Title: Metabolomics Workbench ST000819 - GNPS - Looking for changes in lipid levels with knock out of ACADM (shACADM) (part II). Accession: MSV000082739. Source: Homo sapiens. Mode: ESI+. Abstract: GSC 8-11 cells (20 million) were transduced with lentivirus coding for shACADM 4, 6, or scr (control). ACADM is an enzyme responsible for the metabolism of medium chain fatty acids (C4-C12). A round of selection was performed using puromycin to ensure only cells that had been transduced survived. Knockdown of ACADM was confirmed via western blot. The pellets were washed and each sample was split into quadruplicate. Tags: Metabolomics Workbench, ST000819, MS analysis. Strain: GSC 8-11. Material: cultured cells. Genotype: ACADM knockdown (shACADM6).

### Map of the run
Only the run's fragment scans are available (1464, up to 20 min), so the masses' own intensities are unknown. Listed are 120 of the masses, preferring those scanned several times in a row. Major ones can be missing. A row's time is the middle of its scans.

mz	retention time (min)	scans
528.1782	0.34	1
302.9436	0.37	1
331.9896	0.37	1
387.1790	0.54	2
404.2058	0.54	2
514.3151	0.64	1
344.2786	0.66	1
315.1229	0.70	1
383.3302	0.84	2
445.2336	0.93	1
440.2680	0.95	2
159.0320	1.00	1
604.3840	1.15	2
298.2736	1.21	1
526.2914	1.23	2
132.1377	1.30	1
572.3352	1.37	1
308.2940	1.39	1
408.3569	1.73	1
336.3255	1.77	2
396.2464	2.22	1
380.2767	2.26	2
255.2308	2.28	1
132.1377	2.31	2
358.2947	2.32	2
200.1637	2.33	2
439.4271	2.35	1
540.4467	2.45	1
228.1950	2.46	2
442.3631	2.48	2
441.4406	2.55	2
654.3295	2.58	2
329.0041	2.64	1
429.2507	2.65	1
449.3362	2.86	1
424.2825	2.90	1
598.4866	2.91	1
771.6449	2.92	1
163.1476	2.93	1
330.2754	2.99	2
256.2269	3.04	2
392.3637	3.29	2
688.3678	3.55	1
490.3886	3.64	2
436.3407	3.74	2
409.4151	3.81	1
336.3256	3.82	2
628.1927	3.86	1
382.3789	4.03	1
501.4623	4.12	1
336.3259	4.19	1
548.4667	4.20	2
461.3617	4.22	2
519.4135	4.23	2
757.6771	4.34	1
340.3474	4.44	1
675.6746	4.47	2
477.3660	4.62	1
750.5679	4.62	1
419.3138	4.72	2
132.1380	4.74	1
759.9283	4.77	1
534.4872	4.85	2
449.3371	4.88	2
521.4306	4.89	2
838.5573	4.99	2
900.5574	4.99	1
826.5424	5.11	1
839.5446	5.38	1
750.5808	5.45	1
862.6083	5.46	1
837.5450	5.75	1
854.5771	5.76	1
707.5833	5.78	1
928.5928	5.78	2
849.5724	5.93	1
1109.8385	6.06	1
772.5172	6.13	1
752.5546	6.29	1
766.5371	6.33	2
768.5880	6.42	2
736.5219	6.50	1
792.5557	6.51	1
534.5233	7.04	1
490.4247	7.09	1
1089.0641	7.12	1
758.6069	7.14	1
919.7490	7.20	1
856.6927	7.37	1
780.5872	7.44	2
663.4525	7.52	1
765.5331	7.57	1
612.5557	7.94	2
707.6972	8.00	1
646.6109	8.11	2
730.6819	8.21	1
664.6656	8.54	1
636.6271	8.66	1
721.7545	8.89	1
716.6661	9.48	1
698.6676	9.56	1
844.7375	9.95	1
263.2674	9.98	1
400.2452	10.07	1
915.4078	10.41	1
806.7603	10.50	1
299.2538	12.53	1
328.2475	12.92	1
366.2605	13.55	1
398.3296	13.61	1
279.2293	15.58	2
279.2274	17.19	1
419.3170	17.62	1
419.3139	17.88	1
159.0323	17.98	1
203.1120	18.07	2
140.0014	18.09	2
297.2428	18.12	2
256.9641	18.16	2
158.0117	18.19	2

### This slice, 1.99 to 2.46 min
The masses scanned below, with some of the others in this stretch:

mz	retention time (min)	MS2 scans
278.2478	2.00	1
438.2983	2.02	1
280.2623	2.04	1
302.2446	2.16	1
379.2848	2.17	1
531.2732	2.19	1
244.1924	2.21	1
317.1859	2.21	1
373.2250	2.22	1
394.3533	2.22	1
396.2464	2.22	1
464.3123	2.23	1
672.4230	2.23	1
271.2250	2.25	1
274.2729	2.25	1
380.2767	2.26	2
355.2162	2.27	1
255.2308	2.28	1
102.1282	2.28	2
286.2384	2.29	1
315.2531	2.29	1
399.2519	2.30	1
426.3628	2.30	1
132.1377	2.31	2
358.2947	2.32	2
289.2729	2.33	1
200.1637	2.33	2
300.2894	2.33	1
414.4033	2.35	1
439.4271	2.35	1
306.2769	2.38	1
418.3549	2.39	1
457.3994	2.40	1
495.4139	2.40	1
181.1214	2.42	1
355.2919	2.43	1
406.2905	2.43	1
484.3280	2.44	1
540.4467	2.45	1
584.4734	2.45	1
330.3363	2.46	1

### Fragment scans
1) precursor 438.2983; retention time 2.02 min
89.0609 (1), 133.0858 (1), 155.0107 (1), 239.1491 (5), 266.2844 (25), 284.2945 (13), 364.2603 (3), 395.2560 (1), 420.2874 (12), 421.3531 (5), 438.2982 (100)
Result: [M+H]+ of C21H44NO6P. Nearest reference: LPE O-16:1; the fit is partial.
Peak formulas, by exact mass:
- 438.2982 C21H45NO6P+ precursor
- 420.2874 C21H43NO5P+
- 364.2603 C18H39NO4P+
- 284.2945 C18H38NO+
- 266.2844 C18H36N+
- 155.0107 C3H8O5P+

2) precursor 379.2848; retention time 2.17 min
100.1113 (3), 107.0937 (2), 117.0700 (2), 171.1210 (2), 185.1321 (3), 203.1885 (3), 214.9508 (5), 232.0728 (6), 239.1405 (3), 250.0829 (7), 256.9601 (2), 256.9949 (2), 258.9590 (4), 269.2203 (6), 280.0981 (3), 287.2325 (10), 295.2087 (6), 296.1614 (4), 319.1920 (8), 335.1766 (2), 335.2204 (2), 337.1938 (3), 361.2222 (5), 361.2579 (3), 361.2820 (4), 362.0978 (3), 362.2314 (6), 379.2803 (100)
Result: Low-mass fragments fit 117.0700 C9H9+, 100.1113 C6H14N+.

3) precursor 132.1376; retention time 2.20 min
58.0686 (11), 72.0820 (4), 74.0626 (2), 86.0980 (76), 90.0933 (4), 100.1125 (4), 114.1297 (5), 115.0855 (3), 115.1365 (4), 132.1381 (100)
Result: Tentative composition C7H18NO+. This scan alone may not settle the call.

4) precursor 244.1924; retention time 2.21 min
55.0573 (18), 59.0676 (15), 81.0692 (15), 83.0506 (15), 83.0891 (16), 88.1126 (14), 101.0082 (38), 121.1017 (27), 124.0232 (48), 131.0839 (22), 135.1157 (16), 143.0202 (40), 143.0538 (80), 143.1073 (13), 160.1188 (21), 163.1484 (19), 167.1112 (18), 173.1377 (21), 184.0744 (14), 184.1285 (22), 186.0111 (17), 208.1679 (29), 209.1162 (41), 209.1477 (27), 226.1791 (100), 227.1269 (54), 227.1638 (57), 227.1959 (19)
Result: Low-mass fragments fit 143.1073 C8H15O2+, 88.1126 C5H14N+.

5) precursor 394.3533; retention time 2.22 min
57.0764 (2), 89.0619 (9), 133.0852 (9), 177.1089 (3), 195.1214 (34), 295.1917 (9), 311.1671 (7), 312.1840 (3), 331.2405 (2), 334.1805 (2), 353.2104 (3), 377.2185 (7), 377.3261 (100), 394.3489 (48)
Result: Tentative composition C21H48NO5+. This spectrum alone may not be enough to confirm it.
Peak formulas, by exact mass:
- 394.3489 C21H48NO5+ precursor
- 377.3261 C21H45O5+
- 195.1214 C8H19O5+

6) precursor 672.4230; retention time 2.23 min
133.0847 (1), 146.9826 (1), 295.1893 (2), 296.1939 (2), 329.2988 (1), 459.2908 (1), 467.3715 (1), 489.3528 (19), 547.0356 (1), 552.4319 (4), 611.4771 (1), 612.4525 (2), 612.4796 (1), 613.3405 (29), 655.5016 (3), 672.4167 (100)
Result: Tentative composition C33H64NNaO9P+.

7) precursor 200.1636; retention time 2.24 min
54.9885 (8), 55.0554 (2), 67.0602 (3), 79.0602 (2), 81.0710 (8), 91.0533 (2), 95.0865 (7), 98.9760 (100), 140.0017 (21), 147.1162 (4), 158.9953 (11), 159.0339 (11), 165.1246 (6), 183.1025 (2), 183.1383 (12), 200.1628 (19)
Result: Tentative composition C11H22NO2+. This spectrum alone may not be enough to confirm it. Much of the strong signal is not assigned to this ion.

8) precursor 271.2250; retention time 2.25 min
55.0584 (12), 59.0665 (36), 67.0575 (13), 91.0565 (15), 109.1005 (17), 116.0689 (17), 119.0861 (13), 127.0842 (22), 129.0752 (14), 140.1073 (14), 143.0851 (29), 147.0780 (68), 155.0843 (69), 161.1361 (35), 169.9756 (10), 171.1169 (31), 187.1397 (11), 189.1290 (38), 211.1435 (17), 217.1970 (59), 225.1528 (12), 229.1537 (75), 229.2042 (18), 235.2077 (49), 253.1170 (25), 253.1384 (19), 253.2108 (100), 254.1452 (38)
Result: Tentative composition C16H31O3+. This scan alone may not settle the call.

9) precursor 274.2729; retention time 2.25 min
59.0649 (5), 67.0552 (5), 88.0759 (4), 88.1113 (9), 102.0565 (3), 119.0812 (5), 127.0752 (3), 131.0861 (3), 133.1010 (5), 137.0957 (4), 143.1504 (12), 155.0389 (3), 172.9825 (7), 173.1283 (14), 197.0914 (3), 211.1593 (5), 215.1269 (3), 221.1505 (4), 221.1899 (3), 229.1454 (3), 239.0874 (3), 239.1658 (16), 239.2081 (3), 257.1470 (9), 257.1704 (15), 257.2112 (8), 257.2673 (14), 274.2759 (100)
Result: Low-mass fragments fit 88.1113 C5H14N+, 88.0759 C4H10NO+, 67.0552 C5H7+.

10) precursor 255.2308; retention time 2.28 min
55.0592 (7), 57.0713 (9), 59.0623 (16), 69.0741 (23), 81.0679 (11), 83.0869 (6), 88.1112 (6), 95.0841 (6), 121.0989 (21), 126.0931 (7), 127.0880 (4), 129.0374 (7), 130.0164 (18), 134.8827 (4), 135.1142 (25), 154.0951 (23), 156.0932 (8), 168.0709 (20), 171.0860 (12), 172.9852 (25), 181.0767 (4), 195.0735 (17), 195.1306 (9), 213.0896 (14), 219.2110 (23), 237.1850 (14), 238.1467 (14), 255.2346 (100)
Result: Mass differences fit 2 H2O to 219.2110.

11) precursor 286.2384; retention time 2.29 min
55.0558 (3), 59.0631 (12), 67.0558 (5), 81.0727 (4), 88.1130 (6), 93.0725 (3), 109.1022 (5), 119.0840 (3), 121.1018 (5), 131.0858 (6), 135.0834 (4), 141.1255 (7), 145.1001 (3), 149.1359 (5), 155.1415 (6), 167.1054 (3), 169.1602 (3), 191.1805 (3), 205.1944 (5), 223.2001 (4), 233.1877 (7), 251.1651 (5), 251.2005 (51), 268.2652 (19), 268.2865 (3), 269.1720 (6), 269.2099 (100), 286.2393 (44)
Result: Tentative composition C16H32NO3+.
Peak formulas, by exact mass:
- 286.2393 C16H32NO3+ precursor
- 269.2099 C16H29O3+
- 251.2005 C16H27O2+
- 205.1944 C15H25+
- 131.0858 C10H11+
- 121.1018 C9H13+
- 109.1022 C8H13+
- 88.1130 C5H14N+

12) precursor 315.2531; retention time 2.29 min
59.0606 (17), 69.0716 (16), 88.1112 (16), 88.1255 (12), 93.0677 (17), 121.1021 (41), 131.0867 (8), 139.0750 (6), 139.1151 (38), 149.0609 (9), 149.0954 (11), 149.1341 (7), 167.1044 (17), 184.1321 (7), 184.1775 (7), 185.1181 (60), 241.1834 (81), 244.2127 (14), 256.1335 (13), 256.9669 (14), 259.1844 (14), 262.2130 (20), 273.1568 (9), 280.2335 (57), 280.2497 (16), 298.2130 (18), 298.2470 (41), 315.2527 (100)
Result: Composition C18H35O4+; not identified further.

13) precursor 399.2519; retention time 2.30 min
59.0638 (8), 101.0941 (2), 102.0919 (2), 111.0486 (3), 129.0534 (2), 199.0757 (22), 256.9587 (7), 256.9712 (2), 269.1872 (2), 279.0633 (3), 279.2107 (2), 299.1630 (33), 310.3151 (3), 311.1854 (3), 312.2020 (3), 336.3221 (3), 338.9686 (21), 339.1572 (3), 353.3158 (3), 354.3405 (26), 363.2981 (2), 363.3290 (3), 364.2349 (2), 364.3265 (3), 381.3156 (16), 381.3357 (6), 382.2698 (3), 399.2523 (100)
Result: Tentatively Tri(butoxyethyl)phosphate, CCCCOCCOP(=O)(OCCOCCCC)OCCOCCCC or a related isomer (C18H39O7P, [M+H]+).

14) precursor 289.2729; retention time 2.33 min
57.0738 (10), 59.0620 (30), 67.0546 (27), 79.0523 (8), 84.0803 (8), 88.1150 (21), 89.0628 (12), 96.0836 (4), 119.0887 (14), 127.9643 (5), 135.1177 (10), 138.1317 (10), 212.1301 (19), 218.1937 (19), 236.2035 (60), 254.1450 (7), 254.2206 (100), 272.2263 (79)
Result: Tentative composition C17H37O3+. This spectrum alone may not be enough to confirm it.

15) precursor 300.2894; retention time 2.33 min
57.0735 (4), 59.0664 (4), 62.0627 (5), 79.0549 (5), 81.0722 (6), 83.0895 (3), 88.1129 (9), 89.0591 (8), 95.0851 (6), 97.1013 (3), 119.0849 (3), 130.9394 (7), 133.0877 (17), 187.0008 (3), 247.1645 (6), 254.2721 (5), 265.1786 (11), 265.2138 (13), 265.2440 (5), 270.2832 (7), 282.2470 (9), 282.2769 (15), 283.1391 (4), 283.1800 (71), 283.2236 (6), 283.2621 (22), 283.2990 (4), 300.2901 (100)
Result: Composition C18H38NO2+; not identified further.

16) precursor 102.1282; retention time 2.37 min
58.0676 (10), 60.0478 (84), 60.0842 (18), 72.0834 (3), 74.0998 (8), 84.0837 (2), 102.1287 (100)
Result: Tentative composition C6H16N+.

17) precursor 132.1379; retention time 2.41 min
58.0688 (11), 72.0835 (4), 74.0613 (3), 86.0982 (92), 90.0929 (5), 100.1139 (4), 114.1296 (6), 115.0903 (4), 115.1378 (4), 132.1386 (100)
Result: Composition C7H18NO+; not identified further. This scan alone may not settle the call. Much of the strong signal is not assigned to this ion.

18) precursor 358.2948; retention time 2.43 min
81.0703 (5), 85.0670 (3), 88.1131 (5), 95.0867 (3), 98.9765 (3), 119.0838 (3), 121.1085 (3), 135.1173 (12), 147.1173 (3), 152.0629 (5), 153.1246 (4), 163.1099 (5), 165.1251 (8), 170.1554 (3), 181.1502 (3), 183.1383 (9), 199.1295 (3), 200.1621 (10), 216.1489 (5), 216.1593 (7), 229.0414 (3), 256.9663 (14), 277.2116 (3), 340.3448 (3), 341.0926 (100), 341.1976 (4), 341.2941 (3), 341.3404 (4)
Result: Tentative composition C20H40NO4+. This spectrum alone may not be enough to confirm it. Much of the strong signal is not assigned to this ion.

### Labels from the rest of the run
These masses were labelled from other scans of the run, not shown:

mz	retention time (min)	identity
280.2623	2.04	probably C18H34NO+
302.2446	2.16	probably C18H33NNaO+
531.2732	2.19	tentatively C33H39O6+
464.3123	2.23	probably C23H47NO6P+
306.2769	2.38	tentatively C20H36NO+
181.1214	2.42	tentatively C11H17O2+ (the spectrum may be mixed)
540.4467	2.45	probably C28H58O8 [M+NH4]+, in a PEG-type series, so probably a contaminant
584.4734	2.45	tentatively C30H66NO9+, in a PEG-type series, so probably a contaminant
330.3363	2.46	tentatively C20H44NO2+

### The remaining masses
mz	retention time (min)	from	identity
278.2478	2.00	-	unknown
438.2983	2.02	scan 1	tentatively LPE O-16:1 or an isomer, C21H44NO6P [M+H]+
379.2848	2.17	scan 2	unknown
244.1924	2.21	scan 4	unknown
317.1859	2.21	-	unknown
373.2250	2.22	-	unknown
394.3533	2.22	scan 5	tentatively C21H48NO5+
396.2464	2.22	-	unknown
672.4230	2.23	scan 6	tentatively C33H64NNaO9P+
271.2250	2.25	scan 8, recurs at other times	tentatively C16H31O3+ (perhaps background, or a peak's tail)
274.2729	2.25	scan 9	unknown
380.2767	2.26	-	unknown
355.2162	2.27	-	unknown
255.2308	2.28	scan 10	unknown
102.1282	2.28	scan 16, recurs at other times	tentatively C6H16N+ (perhaps background, or a peak's tail)
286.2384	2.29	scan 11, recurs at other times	tentatively C16H32NO3+ (perhaps background, or a peak's tail)
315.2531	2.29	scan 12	probably C18H35O4+
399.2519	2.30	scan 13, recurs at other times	tentatively Tri(butoxyethyl)phosphate or an isomer, C18H39O7P [M+H]+, usually a lab contaminant (perhaps background, or a peak's tail)
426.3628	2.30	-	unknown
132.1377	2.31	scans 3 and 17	tentatively C7H18NO+
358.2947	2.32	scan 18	tentatively C20H40NO4+ (the spectrum may be mixed)
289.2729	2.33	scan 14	tentatively C17H37O3+
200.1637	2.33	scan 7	tentatively C11H22NO2+ (the spectrum may be mixed)
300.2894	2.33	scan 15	probably C18H38NO2+
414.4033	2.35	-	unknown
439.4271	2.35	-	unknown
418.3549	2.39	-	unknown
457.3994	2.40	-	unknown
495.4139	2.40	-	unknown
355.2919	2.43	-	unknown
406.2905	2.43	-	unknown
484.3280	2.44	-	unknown